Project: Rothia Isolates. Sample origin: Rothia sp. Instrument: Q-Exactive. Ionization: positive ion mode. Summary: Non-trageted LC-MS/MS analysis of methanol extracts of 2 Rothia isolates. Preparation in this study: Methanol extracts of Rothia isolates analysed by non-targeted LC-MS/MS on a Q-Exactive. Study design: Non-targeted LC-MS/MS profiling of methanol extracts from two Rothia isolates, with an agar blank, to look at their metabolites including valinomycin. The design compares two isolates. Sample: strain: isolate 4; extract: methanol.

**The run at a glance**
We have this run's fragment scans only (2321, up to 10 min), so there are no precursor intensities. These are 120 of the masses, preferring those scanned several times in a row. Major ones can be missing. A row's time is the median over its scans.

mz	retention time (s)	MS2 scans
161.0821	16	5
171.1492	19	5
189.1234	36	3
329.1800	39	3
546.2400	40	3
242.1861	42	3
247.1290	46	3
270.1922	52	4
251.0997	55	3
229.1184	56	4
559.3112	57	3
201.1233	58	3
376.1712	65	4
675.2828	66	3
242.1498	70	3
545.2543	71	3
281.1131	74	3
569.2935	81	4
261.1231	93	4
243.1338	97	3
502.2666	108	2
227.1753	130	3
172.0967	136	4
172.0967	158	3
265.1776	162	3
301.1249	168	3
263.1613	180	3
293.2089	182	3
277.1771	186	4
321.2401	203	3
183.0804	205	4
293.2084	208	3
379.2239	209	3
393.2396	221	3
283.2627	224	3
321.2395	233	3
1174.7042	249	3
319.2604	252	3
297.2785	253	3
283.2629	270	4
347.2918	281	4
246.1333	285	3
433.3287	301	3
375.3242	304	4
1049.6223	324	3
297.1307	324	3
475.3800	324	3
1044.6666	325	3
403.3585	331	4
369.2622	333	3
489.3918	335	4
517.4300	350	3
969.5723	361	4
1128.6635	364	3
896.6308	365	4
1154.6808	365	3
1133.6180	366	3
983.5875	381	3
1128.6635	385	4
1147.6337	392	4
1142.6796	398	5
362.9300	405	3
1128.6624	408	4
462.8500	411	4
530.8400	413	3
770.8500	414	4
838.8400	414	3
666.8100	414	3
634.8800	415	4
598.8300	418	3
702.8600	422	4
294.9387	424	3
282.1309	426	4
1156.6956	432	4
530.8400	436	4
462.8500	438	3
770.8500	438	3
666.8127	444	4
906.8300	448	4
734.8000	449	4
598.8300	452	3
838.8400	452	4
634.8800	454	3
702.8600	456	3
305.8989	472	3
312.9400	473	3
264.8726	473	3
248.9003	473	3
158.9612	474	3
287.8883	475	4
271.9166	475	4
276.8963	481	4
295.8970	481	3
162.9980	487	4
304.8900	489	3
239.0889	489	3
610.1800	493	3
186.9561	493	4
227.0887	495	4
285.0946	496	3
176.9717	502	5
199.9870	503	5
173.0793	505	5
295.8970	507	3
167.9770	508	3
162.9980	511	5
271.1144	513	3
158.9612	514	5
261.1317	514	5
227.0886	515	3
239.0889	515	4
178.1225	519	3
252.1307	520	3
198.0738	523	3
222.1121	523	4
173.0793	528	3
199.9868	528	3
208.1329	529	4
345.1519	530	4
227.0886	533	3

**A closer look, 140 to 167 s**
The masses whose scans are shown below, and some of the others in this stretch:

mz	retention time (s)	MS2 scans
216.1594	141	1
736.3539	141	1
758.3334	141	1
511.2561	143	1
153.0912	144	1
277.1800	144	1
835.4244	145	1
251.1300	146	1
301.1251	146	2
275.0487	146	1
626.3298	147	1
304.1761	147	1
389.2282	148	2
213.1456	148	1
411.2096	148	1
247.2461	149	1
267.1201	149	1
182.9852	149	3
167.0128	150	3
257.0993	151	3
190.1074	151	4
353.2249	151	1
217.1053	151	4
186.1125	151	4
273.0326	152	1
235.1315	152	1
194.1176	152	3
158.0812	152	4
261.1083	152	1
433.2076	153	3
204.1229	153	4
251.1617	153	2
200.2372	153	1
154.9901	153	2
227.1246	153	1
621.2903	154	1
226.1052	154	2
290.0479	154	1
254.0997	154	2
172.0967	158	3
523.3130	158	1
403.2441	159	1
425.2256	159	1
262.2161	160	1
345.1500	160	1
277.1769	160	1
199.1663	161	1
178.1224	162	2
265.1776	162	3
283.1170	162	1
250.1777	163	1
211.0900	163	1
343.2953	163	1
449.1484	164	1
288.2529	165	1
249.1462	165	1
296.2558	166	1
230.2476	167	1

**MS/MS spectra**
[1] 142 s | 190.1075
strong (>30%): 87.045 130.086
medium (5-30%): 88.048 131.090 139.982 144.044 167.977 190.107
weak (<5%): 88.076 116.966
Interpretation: The ion is C8H16NO4+.
Peaks: 190.107 C8H16NO4+ (precursor); 130.086 C6H12NO2+ loss of C2H4O2; 88.076 C4H10NO+; 87.045 C4H7O2+

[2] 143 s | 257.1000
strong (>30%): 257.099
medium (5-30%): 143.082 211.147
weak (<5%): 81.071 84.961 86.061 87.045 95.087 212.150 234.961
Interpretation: Small ions: 86.061 C4H8NO+. Formula: undetermined. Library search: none.

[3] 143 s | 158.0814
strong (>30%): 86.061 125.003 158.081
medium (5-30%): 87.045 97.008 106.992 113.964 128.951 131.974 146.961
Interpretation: The ion is C7H12NO3+. Possibly formed in the source. Some main peaks are unassigned, so the spectrum may be mixed.

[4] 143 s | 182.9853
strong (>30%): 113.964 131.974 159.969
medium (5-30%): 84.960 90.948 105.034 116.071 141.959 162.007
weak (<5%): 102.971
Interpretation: Reads as inorganic or metal-containing ion.

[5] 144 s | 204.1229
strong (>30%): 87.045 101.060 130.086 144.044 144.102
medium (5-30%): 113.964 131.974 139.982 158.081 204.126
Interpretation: The ion is C9H18NO4+. Likely class: Carboxylic acids and derivatives.
Peaks: 158.081 C7H12NO3+ loss of C2H6O; 144.102 C7H14NO2+ loss of C2H4O2; 130.086 C6H12NO2+ loss of C3H6O2; 101.060 C5H9O2+; 87.045 C4H7O2+

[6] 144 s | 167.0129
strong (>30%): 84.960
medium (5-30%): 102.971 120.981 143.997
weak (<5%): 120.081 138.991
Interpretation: Reads as inorganic or metal-containing ion.

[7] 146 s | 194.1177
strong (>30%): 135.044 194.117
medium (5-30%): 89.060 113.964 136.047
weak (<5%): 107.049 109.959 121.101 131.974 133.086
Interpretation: The ion is C11H16NO2+.
Peaks: 194.117 C11H16NO2+ (precursor); 135.044 C8H7O2+ loss of C3H9N; 107.049 C7H7O+ loss of C4H9NO

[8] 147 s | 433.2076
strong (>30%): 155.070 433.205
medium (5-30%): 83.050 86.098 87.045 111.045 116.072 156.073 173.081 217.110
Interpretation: Small ions: 155.070 C8H11O3+, 111.045 C6H7O2+. Formula: undetermined. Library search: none.

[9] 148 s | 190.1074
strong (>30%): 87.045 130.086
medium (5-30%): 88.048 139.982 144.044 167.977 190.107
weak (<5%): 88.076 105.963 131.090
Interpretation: The ion is C8H16NO4+. Likely class: Carboxylic acids and derivatives.
Peaks: 190.107 C8H16NO4+ (precursor); 130.086 C6H12NO2+ loss of C2H4O2; 88.076 C4H10NO+; 87.045 C4H7O2+

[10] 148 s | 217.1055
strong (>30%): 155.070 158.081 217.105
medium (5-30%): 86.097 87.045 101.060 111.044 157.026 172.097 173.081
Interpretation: Best ion formula, uncertain: C9H14N4NaO+. This spectrum alone may not be enough to confirm it.

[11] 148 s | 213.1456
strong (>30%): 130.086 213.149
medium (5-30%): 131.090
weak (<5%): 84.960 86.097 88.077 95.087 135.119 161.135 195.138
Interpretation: Formula: undetermined. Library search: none.

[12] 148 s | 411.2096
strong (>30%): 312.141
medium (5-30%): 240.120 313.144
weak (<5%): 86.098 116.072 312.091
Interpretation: Formula candidates: C18H32N2NaO7+, score 0.14. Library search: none.

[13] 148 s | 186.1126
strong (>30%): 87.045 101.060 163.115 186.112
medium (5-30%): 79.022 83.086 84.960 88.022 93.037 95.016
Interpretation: Best ion formula, uncertain: C9H16NO3+. This scan alone may not settle the call.
Peaks: 186.112 C9H16NO3+ (precursor); 101.060 C5H9O2+ loss of C4H7NO; 87.045 C4H7O2+ loss of C5H9NO; 83.086 C6H11+

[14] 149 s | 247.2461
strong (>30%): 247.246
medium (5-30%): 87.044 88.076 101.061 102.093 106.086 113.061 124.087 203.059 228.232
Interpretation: Formula: undetermined. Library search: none.

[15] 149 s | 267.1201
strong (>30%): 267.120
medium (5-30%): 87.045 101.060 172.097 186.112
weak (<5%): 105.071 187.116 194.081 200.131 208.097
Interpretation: Small ions: 172.097 C8H14NO3+, 101.060 C5H9O2+, 87.045 C4H7O2+. Formula: undetermined. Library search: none.

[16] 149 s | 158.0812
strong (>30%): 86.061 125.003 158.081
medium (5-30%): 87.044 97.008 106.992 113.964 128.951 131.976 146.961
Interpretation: The ion is C7H12NO3+. Possibly formed in the source. Some main peaks are unassigned, so the spectrum may be mixed.

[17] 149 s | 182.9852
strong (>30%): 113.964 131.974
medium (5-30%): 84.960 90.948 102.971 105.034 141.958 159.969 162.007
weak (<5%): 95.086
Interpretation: Reads as inorganic or metal-containing ion.

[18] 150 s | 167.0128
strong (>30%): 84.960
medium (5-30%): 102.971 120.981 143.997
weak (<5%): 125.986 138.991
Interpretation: Reads as inorganic or metal-containing ion.

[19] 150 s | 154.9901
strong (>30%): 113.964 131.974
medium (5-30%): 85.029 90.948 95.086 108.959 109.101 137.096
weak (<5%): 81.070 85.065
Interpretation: Probably not a sample metabolite as such: iron adduct ion, FeC4H7N2O+.

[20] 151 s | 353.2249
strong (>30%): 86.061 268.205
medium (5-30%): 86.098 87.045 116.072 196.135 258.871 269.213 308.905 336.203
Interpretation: Small ions: 86.061 C4H8NO+. Formula candidates: C19H33N2O2S+, score 0.31. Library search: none.

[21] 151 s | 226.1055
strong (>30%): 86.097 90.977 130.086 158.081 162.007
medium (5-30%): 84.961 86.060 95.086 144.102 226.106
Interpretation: Ion C9H17NNaO4+, likely [M+Na]+ of C9H17NO4; structure open. Likely class: Carboxylic acids and derivatives. This ion alone may not settle the call.
Peaks: 226.106 C9H17NNaO4+ (precursor); 158.081 C7H12NO3+ loss of C2H5NaO; 144.102 C7H14NO2+ loss of C2H3NaO2; 130.086 C6H12NO2+ loss of C3H5NaO2; 95.086 C7H11+; 86.097 C5H12N+; 86.060 C4H8NO+

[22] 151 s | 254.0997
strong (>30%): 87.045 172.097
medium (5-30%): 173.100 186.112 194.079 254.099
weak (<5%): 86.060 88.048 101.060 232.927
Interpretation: [M+Na]+ of C10H17NO5; best candidate, uncertain: 2-[acetyl(2-acetyloxyethyl)amino]ethyl acetate, CC(=O)OCCN(CCOC(C)=O)C(C)=O. Likely class: Carboxylic acids and derivatives.
Peaks: 254.099 C10H17NNaO5+ (precursor); 194.079 C8H13NNaO3+ loss of C2H4O2; 186.112 C9H16NO3+ loss of CHNaO2; 172.097 C8H14NO3+ loss of C2H3NaO2; 87.045 C4H7O2+
Structure candidates for C10H17NO5 [M+Na]+, most likely first: 2-[acetyl(2-acetyloxyethyl)amino]ethyl acetate, CC(=O)OCCN(CCOC(C)=O)C(C)=O: 65%; none of these: 35%

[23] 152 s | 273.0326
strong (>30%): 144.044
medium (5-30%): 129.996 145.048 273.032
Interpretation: [M+H]+ of C13H8N2O3S, probably Indolokine A5, O=C(O)c1csc(C(=O)c2c[nH]c3ccccc23)n1. Likely class: Indoles and derivatives.
Peaks: 273.032 C13H9N2O3S+ (precursor); 144.044 C9H6NO+ (piece *C(=O)c1c[nH]c2ccccc12); 129.996 C4H4NO2S+ (piece *c1nc(C(=O)O)cs1)
Structure candidates for C13H8N2O3S [M+H]+, most likely first: Indolokine A5, O=C(O)c1csc(C(=O)c2c[nH]c3ccccc23)n1: 74%; 1H-indole-3-carbonyl 1,3-thiazole-4-carboxylate, O=C(OC(=O)c1c[nH]c2ccccc12)c1cscn1: 3%; none of these: 23%

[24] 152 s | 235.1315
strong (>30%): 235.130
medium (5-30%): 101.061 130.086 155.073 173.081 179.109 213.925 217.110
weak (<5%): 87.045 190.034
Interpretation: Formula: undetermined. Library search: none.

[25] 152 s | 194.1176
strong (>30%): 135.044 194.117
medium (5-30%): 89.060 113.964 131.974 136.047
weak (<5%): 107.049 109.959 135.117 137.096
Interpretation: The ion is C11H16NO2+.
Peaks: 194.117 C11H16NO2+ (precursor); 135.044 C8H7O2+ loss of C3H9N; 107.049 C7H7O+ loss of C4H9NO

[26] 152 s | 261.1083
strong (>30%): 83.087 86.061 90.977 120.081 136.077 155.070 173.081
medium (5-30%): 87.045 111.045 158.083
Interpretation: Small ions: 155.070 C8H11O3+. Formula: undetermined. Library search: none.

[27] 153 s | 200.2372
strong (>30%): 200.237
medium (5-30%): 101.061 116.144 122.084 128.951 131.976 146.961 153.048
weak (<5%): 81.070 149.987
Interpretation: Best ion formula, uncertain: C13H30N+. This spectrum alone may not be enough to confirm it.

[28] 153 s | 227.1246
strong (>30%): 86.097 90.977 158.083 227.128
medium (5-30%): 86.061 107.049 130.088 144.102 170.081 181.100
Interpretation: Small ions: 170.081 C8H12NO3+. Formula: undetermined. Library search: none.

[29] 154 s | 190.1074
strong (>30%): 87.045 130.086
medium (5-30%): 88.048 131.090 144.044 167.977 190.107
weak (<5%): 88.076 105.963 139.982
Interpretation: The ion is C8H16NO4+. Likely class: Carboxylic acids and derivatives.
Peaks: 190.107 C8H16NO4+ (precursor); 130.086 C6H12NO2+ loss of C2H4O2; 88.076 C4H10NO+; 87.045 C4H7O2+

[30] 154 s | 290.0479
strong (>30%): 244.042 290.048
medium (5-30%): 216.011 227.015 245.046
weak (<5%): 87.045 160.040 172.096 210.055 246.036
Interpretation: Ion C14H12NO4S+, likely [M+H]+ of C14H11NO4S; structure open.
Peaks: 290.048 C14H12NO4S+ (precursor); 244.042 C13H10NO2S+ loss of CH2O2; 227.015 C13H7O2S+ loss of CH5NO2; 216.011 C11H6NO2S+ loss of C3H6O2

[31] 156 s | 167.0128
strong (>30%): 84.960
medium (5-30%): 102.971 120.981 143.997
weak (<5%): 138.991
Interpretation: Reads as inorganic or metal-containing ion.

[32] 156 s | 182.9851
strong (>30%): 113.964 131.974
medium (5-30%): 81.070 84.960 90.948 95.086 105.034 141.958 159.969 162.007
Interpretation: Reads as inorganic or metal-containing ion.

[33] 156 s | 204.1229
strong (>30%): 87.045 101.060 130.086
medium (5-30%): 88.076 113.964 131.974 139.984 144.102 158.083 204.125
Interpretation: The ion is C9H18NO4+. Likely class: Carboxylic acids and derivatives.
Peaks: 204.125 C9H18NO4+ (precursor); 144.102 C7H14NO2+ loss of C2H4O2; 130.086 C6H12NO2+ loss of C3H6O2; 101.060 C5H9O2+; 88.076 C4H10NO+; 87.045 C4H7O2+

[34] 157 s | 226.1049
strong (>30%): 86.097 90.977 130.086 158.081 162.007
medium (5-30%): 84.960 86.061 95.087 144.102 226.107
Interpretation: Ion C9H17NNaO4+, likely [M+Na]+ of C9H17NO4; structure open. Likely class: Carboxylic acids and derivatives. This ion alone may not settle the call.
Peaks: 226.107 C9H17NNaO4+ (precursor); 158.081 C7H12NO3+ loss of C2H5NaO; 144.102 C7H14NO2+ loss of C2H3NaO2; 130.086 C6H12NO2+ loss of C3H5NaO2; 86.097 C5H12N+; 86.061 C4H8NO+

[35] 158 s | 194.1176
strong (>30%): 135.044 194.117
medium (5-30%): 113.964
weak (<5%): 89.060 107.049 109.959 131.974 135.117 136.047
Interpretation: The ion is C11H16NO2+.
Peaks: 194.117 C11H16NO2+ (precursor); 135.044 C8H7O2+ loss of C3H9N; 107.049 C7H7O+ loss of C4H9NO

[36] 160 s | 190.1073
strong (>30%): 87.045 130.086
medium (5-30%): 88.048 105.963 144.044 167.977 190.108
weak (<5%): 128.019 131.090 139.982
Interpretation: The ion is C8H16NO4+. Likely class: Carboxylic acids and derivatives.
Peaks: 190.108 C8H16NO4+ (precursor); 130.086 C6H12NO2+ loss of C2H4O2; 87.045 C4H7O2+

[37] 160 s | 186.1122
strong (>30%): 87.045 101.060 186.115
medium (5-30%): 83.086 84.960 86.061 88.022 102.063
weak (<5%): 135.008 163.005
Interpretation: Best ion formula, uncertain: C9H16NO3+.
Peaks: 101.060 C5H9O2+ loss of C4H7NO; 87.045 C4H7O2+ loss of C5H9NO; 86.061 C4H8NO+; 83.086 C6H11+

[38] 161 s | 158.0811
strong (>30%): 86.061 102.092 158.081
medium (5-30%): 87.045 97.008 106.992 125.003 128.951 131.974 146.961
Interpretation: Best ion formula, uncertain: C7H12NO3+. This spectrum alone may not be enough to confirm it.
Peaks: 158.081 C7H12NO3+ (precursor); 102.092 C5H12NO+ loss of C2O2; 87.045 C4H7O2+ loss of C3H5NO; 86.061 C4H8NO+ loss of C3H4O2

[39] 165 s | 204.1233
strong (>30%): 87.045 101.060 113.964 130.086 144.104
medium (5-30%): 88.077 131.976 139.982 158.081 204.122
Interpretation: The ion is C9H18NO4+. Likely class: Carboxylic acids and derivatives.
Peaks: 204.122 C9H18NO4+ (precursor); 158.081 C7H12NO3+ loss of C2H6O; 130.086 C6H12NO2+ loss of C3H6O2; 101.060 C5H9O2+; 87.045 C4H7O2+

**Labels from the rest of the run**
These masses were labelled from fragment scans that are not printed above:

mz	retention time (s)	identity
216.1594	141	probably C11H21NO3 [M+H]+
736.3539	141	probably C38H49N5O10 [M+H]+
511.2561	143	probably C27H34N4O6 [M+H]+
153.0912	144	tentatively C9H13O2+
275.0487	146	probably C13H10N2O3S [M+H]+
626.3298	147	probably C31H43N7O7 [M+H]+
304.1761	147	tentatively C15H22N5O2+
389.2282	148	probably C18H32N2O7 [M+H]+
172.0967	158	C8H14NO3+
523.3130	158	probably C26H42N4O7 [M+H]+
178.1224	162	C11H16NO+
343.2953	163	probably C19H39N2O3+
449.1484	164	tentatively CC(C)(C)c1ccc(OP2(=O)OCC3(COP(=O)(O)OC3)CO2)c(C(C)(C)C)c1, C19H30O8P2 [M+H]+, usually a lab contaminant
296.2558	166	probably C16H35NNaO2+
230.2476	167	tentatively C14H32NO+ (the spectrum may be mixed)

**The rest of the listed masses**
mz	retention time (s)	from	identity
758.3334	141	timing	probably [M+Na]+ of the molecule that gives 736.3539 (C38H49N5O10)
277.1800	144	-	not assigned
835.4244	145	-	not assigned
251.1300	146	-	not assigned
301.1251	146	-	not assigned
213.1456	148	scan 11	not assigned
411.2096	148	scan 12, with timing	probably [M+Na]+ of the molecule that gives 389.2282 (C18H32N2O7)
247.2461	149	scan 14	not assigned
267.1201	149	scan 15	not assigned
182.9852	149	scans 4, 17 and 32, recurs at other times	probably an inorganic or metal-containing ion (perhaps background, or a peak's tail)
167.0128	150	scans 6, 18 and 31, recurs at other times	probably an inorganic or metal-containing ion (perhaps background, or a peak's tail)
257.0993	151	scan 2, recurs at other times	not assigned (perhaps background, or a peak's tail)
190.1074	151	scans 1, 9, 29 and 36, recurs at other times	C8H16NO4+ (perhaps background, or a peak's tail)
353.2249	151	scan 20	not assigned
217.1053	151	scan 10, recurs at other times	tentatively C9H14N4NaO+ (perhaps background, or a peak's tail)
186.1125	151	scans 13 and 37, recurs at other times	tentatively C9H16NO3+ (perhaps background, or a peak's tail)
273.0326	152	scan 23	likely Indolokine A5, C13H8N2O3S [M+H]+
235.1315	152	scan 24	not assigned
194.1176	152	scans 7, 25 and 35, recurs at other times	C11H16NO2+ (perhaps background, or a peak's tail)
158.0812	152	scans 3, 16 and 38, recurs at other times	probably C7H12NO3+ (the spectrum may be mixed) (perhaps background, or a peak's tail)
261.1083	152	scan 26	not assigned
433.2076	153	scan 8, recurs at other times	not assigned (perhaps background, or a peak's tail)
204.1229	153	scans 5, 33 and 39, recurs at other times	C9H18NO4+ (perhaps background, or a peak's tail)
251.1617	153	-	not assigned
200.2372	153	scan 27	tentatively C13H30N+
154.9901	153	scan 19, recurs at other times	probably an iron adduct ion (perhaps background, or a peak's tail)
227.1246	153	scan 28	not assigned
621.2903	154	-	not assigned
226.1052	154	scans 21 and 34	probably C9H17NO4 [M+Na]+
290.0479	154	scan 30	probably C14H11NO4S [M+H]+
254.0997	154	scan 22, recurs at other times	tentatively 2-[acetyl(2-acetyloxyethyl)amino]ethyl acetate, C10H17NO5 [M+Na]+, usually a lab contaminant (perhaps background, or a peak's tail)
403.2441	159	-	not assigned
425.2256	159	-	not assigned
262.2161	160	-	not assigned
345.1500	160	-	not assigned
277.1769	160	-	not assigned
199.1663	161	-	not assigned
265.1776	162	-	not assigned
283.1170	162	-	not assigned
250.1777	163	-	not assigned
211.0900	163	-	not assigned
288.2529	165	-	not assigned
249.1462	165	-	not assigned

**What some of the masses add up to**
- At 141 s, 2 masses probably come from one molecule, C38H49N5O10: 736.3539 [M+H]+ and 758.3334 [M+Na]+.
- At 148 s, 2 masses probably come from one molecule, C18H32N2O7: 389.2282 [M+H]+ and 411.2096 [M+Na]+.